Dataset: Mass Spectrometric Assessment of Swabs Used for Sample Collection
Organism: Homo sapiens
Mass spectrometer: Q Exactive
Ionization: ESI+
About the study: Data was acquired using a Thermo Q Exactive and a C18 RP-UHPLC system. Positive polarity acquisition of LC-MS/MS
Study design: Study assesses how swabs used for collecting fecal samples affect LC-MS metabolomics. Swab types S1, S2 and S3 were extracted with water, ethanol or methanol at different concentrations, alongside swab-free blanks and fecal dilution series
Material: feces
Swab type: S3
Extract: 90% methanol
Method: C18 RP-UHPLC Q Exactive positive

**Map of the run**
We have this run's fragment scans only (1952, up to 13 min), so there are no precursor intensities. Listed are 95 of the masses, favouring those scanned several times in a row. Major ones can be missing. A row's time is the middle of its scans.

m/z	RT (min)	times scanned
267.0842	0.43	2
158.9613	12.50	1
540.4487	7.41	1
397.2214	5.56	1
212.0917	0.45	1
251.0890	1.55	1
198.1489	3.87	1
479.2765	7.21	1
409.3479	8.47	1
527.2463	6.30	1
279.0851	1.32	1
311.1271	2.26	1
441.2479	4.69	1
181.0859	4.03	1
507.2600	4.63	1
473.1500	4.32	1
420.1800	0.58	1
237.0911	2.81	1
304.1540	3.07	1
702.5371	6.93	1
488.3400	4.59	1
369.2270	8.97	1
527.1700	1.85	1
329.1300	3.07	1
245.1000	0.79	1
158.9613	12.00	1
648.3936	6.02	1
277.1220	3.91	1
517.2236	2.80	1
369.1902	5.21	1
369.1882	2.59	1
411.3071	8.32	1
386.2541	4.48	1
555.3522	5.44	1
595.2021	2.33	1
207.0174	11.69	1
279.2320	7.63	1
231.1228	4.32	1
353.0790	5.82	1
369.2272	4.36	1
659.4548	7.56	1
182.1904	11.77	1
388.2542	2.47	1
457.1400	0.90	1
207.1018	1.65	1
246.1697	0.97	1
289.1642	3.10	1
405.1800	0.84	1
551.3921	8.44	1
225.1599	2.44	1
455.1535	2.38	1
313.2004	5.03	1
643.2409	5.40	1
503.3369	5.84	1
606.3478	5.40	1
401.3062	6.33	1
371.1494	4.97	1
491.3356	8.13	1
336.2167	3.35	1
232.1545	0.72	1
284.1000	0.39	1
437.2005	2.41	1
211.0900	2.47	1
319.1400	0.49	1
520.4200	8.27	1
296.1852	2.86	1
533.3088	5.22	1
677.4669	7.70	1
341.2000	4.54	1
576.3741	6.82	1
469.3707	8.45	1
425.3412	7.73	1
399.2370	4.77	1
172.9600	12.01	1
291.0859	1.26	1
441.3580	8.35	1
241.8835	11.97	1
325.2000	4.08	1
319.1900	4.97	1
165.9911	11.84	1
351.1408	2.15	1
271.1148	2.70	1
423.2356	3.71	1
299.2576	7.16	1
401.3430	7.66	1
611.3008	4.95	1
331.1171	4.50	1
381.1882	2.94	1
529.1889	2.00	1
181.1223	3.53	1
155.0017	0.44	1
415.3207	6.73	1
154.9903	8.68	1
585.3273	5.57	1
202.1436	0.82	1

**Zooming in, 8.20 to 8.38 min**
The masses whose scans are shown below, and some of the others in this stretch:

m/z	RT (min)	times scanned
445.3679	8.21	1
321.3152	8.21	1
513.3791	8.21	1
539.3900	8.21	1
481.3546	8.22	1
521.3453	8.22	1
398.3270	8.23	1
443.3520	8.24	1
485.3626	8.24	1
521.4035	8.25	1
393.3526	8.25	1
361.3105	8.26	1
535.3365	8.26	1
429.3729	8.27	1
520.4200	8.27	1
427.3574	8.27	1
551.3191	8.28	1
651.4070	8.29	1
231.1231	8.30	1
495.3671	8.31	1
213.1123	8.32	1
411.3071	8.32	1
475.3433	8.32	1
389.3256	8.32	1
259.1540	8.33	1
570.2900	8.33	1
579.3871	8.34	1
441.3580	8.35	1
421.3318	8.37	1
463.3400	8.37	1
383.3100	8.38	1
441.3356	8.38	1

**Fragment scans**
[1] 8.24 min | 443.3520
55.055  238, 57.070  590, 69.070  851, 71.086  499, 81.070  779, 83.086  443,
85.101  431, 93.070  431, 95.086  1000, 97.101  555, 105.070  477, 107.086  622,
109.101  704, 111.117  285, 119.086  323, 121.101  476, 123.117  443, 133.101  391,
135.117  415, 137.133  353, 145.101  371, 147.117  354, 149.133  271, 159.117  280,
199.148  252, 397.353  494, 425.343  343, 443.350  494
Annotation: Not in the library, but it fragments like ergocalciferol (C=C1CCC(O)CC1=CC=C1CCCC2(C)C1CCC2C(C)C=CC(C)C(C)C) offset by +46.0055 = +CH2O2. 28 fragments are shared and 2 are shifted. Likely C29H46O3, observed as [M+H]+. The formula is firmer than the structure.
Peaks:
m/z 55.055 C4H7+
m/z 57.070 C4H9+
m/z 69.070 C5H9+
m/z 71.086 C5H11+
m/z 81.070 C6H9+
m/z 83.086 C6H11+
m/z 93.070 C7H9+
m/z 95.086 C7H11+
m/z 97.101 C7H13+
m/z 105.070 C8H9+
m/z 107.086 C8H11+
m/z 109.101 C8H13+
m/z 119.086 C9H11+
m/z 123.117 C9H15+
m/z 135.117 C10H15+
m/z 145.101 C11H13+
m/z 147.117 C11H15+
m/z 149.133 C11H17+
m/z 159.117 C12H15+
m/z 199.148 C15H19+
m/z 425.343 C29H45O2+ (loss of H2O)
m/z 443.350 precursor

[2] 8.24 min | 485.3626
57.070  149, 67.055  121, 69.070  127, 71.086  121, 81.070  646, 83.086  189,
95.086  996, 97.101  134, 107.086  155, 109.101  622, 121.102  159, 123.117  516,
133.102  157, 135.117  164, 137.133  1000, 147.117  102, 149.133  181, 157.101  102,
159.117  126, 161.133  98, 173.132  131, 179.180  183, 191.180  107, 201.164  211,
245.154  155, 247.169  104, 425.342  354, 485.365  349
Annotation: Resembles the [M+H-H2O]+ spectrum of Betulinic Acid (C=C(C)C1CCC2(C(=O)O)CCC3(C)C(CCC4C5(C)CCC(O)C(C)(C)C5CCC43C)C12, m/z 439.3571); the precursor differs by +CH2O2. (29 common, 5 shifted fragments) That gives C31H49O4+. The formula is firmer than the structure.
Peaks:
m/z 57.070 C4H9+
m/z 67.055 C5H7+
m/z 69.070 C5H9+
m/z 81.070 C6H9+
m/z 83.086 C6H11+
m/z 95.086 C7H11+
m/z 97.101 C7H13+
m/z 107.086 C8H11+
m/z 109.101 C8H13+
m/z 123.117 C9H15+
m/z 135.117 C10H15+
m/z 137.133 C10H17+
m/z 147.117 C11H15+
m/z 149.133 C11H17+
m/z 157.101 C12H13+
m/z 159.117 C12H15+
m/z 161.133 C12H17+
m/z 173.132 C13H17+
m/z 179.180 C13H23+
m/z 201.164 C15H21+
m/z 245.154 C16H21O2+
m/z 247.169 C16H23O2+
m/z 485.365 precursor

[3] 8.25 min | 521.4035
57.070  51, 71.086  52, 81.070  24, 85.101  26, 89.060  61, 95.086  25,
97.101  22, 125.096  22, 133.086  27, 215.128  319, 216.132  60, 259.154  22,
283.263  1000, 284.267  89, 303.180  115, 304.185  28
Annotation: Tentatively CCCCCCCCCCCCCCCC(=O)OCCOCCOCCOCCOCCOCCO or a related isomer (C28H56O8, [M+H]+).
Peaks:
m/z 57.070 C4H9+
m/z 71.086 C5H11+
m/z 215.128 C11H19O4+
m/z 283.263 C18H35O2+

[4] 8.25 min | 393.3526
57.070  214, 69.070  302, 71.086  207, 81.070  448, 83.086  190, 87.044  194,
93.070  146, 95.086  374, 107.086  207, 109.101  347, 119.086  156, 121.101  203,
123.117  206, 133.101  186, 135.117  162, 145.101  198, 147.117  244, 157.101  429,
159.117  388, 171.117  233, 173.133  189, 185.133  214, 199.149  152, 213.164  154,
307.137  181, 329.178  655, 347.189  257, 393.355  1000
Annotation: Low-mass fragments fit 173.133 C13H17+, 171.117 C13H15+, 159.117 C12H15+, 157.101 C12H13+, 147.117 C11H15+, 145.101 C11H13+, 135.117 C10H15+, 123.117 C9H15+, 119.086 C9H11+, 109.101 C8H13+, 107.086 C8H11+, 95.086 C7H11+, 93.070 C7H9+, 87.044 C4H7O2+, 83.086 C6H11+, 81.070 C6H9+, 71.086 C5H11+, 69.070 C5H9+, 57.070 C4H9+. Formula: undetermined. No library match.

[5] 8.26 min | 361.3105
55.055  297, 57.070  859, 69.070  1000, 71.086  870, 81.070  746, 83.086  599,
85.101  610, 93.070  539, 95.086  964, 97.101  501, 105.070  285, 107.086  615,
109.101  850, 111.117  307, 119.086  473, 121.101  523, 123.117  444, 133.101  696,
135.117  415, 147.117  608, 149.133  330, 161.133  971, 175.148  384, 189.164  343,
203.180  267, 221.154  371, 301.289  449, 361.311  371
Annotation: Ion formula probably C24H41O2+.
Peaks:
m/z 55.055 C4H7+
m/z 57.070 C4H9+
m/z 69.070 C5H9+
m/z 71.086 C5H11+
m/z 81.070 C6H9+
m/z 83.086 C6H11+
m/z 85.101 C6H13+
m/z 93.070 C7H9+
m/z 95.086 C7H11+
m/z 97.101 C7H13+
m/z 105.070 C8H9+
m/z 107.086 C8H11+
m/z 109.101 C8H13+
m/z 111.117 C8H15+
m/z 119.086 C9H11+
m/z 123.117 C9H15+
m/z 135.117 C10H15+
m/z 147.117 C11H15+
m/z 149.133 C11H17+
m/z 161.133 C12H17+
m/z 175.148 C13H19+
m/z 189.164 C14H21+
m/z 203.180 C15H23+
m/z 221.154 C14H21O2+
m/z 301.289 C22H37+ (loss of C2H4O2)
m/z 361.311 precursor

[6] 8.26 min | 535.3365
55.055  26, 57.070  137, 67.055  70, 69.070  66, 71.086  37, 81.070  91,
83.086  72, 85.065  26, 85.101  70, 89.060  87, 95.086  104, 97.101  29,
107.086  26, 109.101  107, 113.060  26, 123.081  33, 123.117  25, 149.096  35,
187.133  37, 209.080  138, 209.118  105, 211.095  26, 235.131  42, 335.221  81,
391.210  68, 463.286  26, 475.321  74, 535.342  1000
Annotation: Low-mass fragments fit 149.096 C10H13O+, 123.117 C9H15+, 123.081 C8H11O+, 113.060 C6H9O2+, 109.101 C8H13+, 107.086 C8H11+, 97.101 C7H13+, 95.086 C7H11+, 89.060 C4H9O2+, 85.101 C6H13+, 85.065 C5H9O+, 83.086 C6H11+, 81.070 C6H9+, 71.086 C5H11+, 69.070 C5H9+, 67.055 C5H7+, 57.070 C4H9+, 55.055 C4H7+. Possible markers: 89.060 (polyethylene glycol unit). Formula: undetermined. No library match.

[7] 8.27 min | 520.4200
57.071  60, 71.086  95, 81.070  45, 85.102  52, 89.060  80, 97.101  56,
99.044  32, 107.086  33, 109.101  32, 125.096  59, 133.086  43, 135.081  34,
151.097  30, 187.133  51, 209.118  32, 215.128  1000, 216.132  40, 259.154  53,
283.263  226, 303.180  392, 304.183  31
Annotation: Ion formula probably C28H58NO7+.
Peaks:
m/z 57.071 C4H9+
m/z 71.086 C5H11+
m/z 81.070 C6H9+
m/z 85.102 C6H13+
m/z 97.101 C7H13+
m/z 187.133 C10H19O3+
m/z 215.128 C11H19O4+
m/z 259.154 C13H23O5+
m/z 283.263 C18H35O2+

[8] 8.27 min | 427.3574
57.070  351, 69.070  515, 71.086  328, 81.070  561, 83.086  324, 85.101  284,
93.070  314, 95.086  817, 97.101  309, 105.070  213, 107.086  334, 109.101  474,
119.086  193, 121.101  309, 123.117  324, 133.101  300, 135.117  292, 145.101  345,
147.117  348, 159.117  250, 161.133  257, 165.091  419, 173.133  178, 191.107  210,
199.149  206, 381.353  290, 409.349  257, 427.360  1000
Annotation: Ion formula probably C29H47O2+.
Ranked candidates for C29H46O2 [M+H]+:
CC(C)=CCCC(C)=CCCC(C)CCCC1(C)CCc2c(C)c(O)c(C)c(C)c2O1 (0.44)
not listed (0.56)
Peaks:
m/z 57.070 C4H9+
m/z 69.070 C5H9+
m/z 71.086 C5H11+
m/z 81.070 C6H9+
m/z 83.086 C6H11+
m/z 85.101 C6H13+
m/z 93.070 C7H9+
m/z 95.086 C7H11+
m/z 97.101 C7H13+
m/z 105.070 C8H9+
m/z 107.086 C8H11+
m/z 109.101 C8H13+
m/z 119.086 C9H11+
m/z 123.117 C9H15+
m/z 135.117 C10H15+
m/z 145.101 C11H13+
m/z 147.117 C11H15+
m/z 159.117 C12H15+
m/z 161.133 C12H17+
m/z 165.091 C10H13O2+
m/z 173.133 C13H17+
m/z 191.107 C12H15O2+
m/z 199.149 C15H19+
m/z 381.353 C28H45+ (loss of CH2O2)
m/z 427.360 precursor

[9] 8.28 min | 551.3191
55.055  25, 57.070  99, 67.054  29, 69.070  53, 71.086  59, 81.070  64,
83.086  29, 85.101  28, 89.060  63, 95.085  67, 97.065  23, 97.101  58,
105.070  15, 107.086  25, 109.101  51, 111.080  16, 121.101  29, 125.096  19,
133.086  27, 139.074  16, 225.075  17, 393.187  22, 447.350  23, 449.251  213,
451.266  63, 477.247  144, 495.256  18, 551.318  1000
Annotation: Ion formula probably C28H48NaO9+.
Peaks:
m/z 55.055 C4H7+
m/z 57.070 C4H9+
m/z 67.054 C5H7+
m/z 69.070 C5H9+
m/z 71.086 C5H11+
m/z 81.070 C6H9+
m/z 83.086 C6H11+
m/z 85.101 C6H13+
m/z 89.060 C4H9O2+
m/z 95.085 C7H11+
m/z 97.065 C6H9O+
m/z 97.101 C7H13+
m/z 105.070 C8H9+
m/z 107.086 C8H11+
m/z 109.101 C8H13+
m/z 111.080 C7H11O+
m/z 225.075 C9H14NaO5+
m/z 449.251 C23H38NaO7+
m/z 451.266 C23H40NaO7+
m/z 477.247 C24H38NaO8+ (loss of C4H10O)
m/z 495.256 C24H40NaO9+ (loss of C4H8)
m/z 551.318 precursor

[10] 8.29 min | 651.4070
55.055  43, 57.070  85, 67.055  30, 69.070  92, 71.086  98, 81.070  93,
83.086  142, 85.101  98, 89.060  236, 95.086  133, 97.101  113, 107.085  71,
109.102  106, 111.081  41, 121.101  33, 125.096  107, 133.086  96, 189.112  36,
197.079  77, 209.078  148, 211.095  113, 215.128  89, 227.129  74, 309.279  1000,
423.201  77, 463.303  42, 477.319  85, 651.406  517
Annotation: Low-mass fragments fit 109.102 C8H13+, 107.085 C8H11+, 97.101 C7H13+, 95.086 C7H11+, 89.060 C4H9O2+, 85.101 C6H13+, 83.086 C6H11+, 81.070 C6H9+, 71.086 C5H11+, 69.070 C5H9+, 57.070 C4H9+. Possible markers: 89.060 (polyethylene glycol unit). Candidate ion formulas, none certain: C34H60NaO10+, score 0.31. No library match.

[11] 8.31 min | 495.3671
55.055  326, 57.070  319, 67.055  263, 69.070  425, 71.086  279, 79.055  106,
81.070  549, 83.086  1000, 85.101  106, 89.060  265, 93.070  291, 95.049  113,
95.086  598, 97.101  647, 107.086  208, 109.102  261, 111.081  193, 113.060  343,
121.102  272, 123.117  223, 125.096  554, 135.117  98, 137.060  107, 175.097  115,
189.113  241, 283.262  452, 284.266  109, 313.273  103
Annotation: Candidate ion formulas, none certain: C29H51O6+, score 0.89. Top candidate: [M+H]+ of C29H50O6. If C29H51O6+: assigned product ions: 313.273 C19H37O3+, 283.262 C18H35O2+, 189.113 C9H17O4+, 175.097 C8H15O4+, 137.060 C8H9O2+, 135.117 C10H15+, 123.117 C9H15+, 113.060 C6H9O2+, 111.081 C7H11O+, 109.102 C8H13+, 107.086 C8H11+, 97.101 C7H13+, 95.086 C7H11+, 95.049 C6H7O+, 93.070 C7H9+, 85.101 C6H13+, 83.086 C6H11+, 81.070 C6H9+, 79.055 C6H7+, 71.086 C5H11+, 69.070 C5H9+, 67.055 C5H7+, 57.070 C4H9+, 55.055 C4H7+. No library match.

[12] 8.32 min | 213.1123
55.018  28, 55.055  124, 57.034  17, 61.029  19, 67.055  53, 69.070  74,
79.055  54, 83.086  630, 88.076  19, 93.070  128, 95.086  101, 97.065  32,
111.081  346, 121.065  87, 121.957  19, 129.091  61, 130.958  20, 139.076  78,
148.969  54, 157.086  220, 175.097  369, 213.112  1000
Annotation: Ion formula C11H17O4+; adduct and structure open.
Ranked candidates:
8-oxo-8-prop-2-ynoxyoctanoic acid, C#CCOC(=O)CCCCCCC(=O)O as [M+H]+ (0.26)
8-(oxiran-2-ylmethoxy)-8-oxooctanoic acid, O=C(O)CCCCCCC(=O)OCC1CO1 as [M+H-H2O]+ (0.12)
not listed (0.62)
Peaks:
m/z 55.018 C3H3O+
m/z 55.055 C4H7+
m/z 67.055 C5H7+
m/z 69.070 C5H9+
m/z 79.055 C6H7+
m/z 83.086 C6H11+
m/z 93.070 C7H9+
m/z 95.086 C7H11+
m/z 97.065 C6H9O+
m/z 111.081 C7H11O+
m/z 121.065 C8H9O+ (loss of C3H8O3)
m/z 129.091 C7H13O2+ (loss of C4H4O2)
m/z 139.076 C8H11O2+ (loss of C3H6O2)
m/z 157.086 C8H13O3+ (loss of C3H4O)
m/z 175.097 C8H15O4+ (loss of C3H2)
m/z 213.112 precursor

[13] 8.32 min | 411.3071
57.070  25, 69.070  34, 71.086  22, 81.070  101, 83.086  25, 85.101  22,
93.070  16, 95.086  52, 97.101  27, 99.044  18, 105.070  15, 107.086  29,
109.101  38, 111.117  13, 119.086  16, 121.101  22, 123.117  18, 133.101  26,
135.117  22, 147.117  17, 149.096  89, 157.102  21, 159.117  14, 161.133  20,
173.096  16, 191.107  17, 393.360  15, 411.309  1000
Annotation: Low-mass fragments fit 161.133 C12H17+, 159.117 C12H15+, 157.102 C12H13+, 149.096 C10H13O+, 147.117 C11H15+, 135.117 C10H15+, 123.117 C9H15+, 119.086 C9H11+, 111.117 C8H15+, 109.101 C8H13+, 107.086 C8H11+, 105.070 C8H9+, 99.044 C5H7O2+, 97.101 C7H13+, 95.086 C7H11+, 93.070 C7H9+, 85.101 C6H13+, 83.086 C6H11+, 81.070 C6H9+, 71.086 C5H11+, 69.070 C5H9+, 57.070 C4H9+. Formula: undetermined. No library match.

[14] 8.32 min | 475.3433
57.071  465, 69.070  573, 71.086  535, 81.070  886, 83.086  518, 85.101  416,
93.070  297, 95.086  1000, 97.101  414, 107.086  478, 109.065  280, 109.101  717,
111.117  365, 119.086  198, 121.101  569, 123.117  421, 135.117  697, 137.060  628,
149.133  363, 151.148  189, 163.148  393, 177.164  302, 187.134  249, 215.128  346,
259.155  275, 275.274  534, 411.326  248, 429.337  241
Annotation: Losses from the precursor: CH2O2 to 429.337. Low-mass fragments fit 163.148 C12H19+, 151.148 C11H19+, 149.133 C11H17+, 135.117 C10H15+, 123.117 C9H15+, 119.086 C9H11+, 111.117 C8H15+, 109.101 C8H13+, 109.065 C7H9O+, 107.086 C8H11+, 97.101 C7H13+, 95.086 C7H11+, 93.070 C7H9+, 85.101 C6H13+, 83.086 C6H11+, 81.070 C6H9+, 71.086 C5H11+, 69.070 C5H9+, 57.071 C4H9+. Formula: undetermined. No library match. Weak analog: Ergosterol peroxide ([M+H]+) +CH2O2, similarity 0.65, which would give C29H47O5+.

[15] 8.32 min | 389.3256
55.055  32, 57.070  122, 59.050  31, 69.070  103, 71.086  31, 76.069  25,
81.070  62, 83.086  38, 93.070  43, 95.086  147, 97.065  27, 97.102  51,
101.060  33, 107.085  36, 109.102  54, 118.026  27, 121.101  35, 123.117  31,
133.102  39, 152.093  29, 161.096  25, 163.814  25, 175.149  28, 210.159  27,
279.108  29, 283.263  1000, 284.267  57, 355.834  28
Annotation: Ion formula probably C22H45O5+.
Ranked candidates for C22H44O5 [M+H]+:
2-[2-(2-hydroxyethoxy)ethoxy]ethyl hexadecanoate, CCCCCCCCCCCCCCCC(=O)OCCOCCOCCO (0.38)
not listed (0.62)
Peaks:
m/z 57.070 C4H9+
m/z 69.070 C5H9+
m/z 81.070 C6H9+
m/z 93.070 C7H9+
m/z 95.086 C7H11+
m/z 97.102 C7H13+
m/z 109.102 C8H13+
m/z 283.263 C18H35O2+

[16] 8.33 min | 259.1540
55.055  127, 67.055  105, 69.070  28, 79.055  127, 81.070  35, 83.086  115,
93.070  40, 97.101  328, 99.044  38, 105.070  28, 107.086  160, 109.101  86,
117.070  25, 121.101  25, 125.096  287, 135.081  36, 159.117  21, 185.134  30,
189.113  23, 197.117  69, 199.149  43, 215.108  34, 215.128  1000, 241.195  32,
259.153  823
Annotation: Tentatively 1,4,7-trioxacyclohexadecane-8,16-dione, O=C1CCCCCCCC(=O)OCCOCCO1 or a related isomer (C13H22O5, [M+H]+).
Ranked candidates:
1,4,7-trioxacyclohexadecane-8,16-dione, O=C1CCCCCCCC(=O)OCCOCCO1 as [M+H]+ (0.33)
9-[2-(2-hydroxyethoxy)ethoxy]-9-oxononanoic acid, O=C(O)CCCCCCCC(=O)OCCOCCO as [M+H-H2O]+ (0.05)
bis(2-hydroxyethyl) nonanedioate, O=C(CCCCCCCC(=O)OCCO)OCCO as [M+H-H2O]+ (0.04)
not listed (0.58)
Peaks:
m/z 55.055 C4H7+
m/z 67.055 C5H7+
m/z 79.055 C6H7+
m/z 83.086 C6H11+
m/z 93.070 C7H9+
m/z 97.101 C7H13+
m/z 107.086 C8H11+
m/z 109.101 C8H13+
m/z 197.117 C11H17O3+ (loss of C2H6O2)
m/z 215.128 C11H19O4+ (loss of C2H4O)
m/z 259.153 precursor

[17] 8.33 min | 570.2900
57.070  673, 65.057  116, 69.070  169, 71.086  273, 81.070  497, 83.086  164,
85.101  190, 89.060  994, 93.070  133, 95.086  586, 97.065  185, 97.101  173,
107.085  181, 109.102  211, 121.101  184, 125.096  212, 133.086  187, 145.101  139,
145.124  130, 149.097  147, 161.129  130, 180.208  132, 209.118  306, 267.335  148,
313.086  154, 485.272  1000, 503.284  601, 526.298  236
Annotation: Low-mass fragments fit 161.129 C7H17N2O2+, 149.097 C10H13O+, 145.101 C11H13+, 109.102 C8H13+, 107.085 C8H11+, 97.101 C7H13+, 97.065 C6H9O+, 95.086 C7H11+, 93.070 C7H9+, 89.060 C4H9O2+, 85.101 C6H13+, 83.086 C6H11+, 81.070 C6H9+, 71.086 C5H11+, 69.070 C5H9+, 57.070 C4H9+. Possible markers: 89.060 (polyethylene glycol unit). Formula: undetermined. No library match.

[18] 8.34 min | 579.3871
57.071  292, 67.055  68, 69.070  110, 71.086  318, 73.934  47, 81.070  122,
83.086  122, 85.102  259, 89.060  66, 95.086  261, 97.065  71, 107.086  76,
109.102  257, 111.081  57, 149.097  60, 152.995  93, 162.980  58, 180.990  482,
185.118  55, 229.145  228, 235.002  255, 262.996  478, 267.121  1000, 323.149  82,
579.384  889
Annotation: Low-mass fragments fit 149.097 C10H13O+, 111.081 C7H11O+, 109.102 C8H13+, 107.086 C8H11+, 97.065 C6H9O+, 95.086 C7H11+, 89.060 C4H9O2+, 85.102 C6H13+, 83.086 C6H11+, 81.070 C6H9+, 71.086 C5H11+, 69.070 C5H9+, 67.055 C5H7+. Candidate ion formulas, none certain: C27H56N4O7P+, score 0.11. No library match.

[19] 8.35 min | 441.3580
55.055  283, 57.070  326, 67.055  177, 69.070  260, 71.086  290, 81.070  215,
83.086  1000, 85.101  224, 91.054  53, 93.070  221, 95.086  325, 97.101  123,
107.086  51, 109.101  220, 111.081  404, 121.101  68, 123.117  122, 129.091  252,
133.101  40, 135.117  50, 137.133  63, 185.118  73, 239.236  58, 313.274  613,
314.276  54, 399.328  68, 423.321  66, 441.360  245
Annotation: Ion C26H49O5+; neutral C26H48O5, RDBE 3; structure open.
Peaks:
m/z 55.055 C4H7+
m/z 57.070 C4H9+
m/z 67.055 C5H7+
m/z 69.070 C5H9+
m/z 71.086 C5H11+
m/z 81.070 C6H9+
m/z 83.086 C6H11+
m/z 85.101 C6H13+
m/z 91.054 C7H7+
m/z 93.070 C7H9+
m/z 95.086 C7H11+
m/z 97.101 C7H13+
m/z 107.086 C8H11+
m/z 109.101 C8H13+
m/z 111.081 C7H11O+
m/z 123.117 C9H15+
m/z 129.091 C7H13O2+
m/z 135.117 C10H15+
m/z 137.133 C10H17+
m/z 185.118 C10H17O3+
m/z 239.236 C16H31O+
m/z 313.274 C19H37O3+
m/z 441.360 precursor

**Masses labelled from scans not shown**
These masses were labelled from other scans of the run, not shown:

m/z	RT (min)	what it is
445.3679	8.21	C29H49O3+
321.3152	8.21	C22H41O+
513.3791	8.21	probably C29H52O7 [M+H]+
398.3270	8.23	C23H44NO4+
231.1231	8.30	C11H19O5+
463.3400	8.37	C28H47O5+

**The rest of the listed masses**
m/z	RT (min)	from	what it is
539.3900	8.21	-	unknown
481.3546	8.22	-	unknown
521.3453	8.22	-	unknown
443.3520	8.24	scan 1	probably C29H46O3 [M+H]+
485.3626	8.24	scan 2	C31H49O4+
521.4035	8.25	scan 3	tentatively CCCCCCCCCCCCCCCC(=O)OCCOCCOCCOCCOCCOCCO or an isomer, C28H56O8 [M+H]+, usually a lab contaminant
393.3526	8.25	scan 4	unknown
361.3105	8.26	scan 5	tentatively C24H41O2+
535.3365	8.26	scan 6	unknown
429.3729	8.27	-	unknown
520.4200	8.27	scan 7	tentatively C28H58NO7+
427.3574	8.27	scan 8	tentatively C29H47O2+
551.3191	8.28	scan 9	tentatively C28H48NaO9+
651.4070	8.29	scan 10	unknown
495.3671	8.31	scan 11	unknown
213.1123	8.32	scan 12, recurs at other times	C11H17O4+ (perhaps background, or a peak's tail)
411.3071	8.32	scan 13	unknown
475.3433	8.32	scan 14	unknown
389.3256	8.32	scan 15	tentatively C22H45O5+
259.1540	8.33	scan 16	tentatively 1,4,7-trioxacyclohexadecane-8,16-dione or an isomer, C13H22O5 [M+H]+, usually a lab contaminant
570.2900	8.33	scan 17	unknown
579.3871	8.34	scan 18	unknown
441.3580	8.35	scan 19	C26H49O5+
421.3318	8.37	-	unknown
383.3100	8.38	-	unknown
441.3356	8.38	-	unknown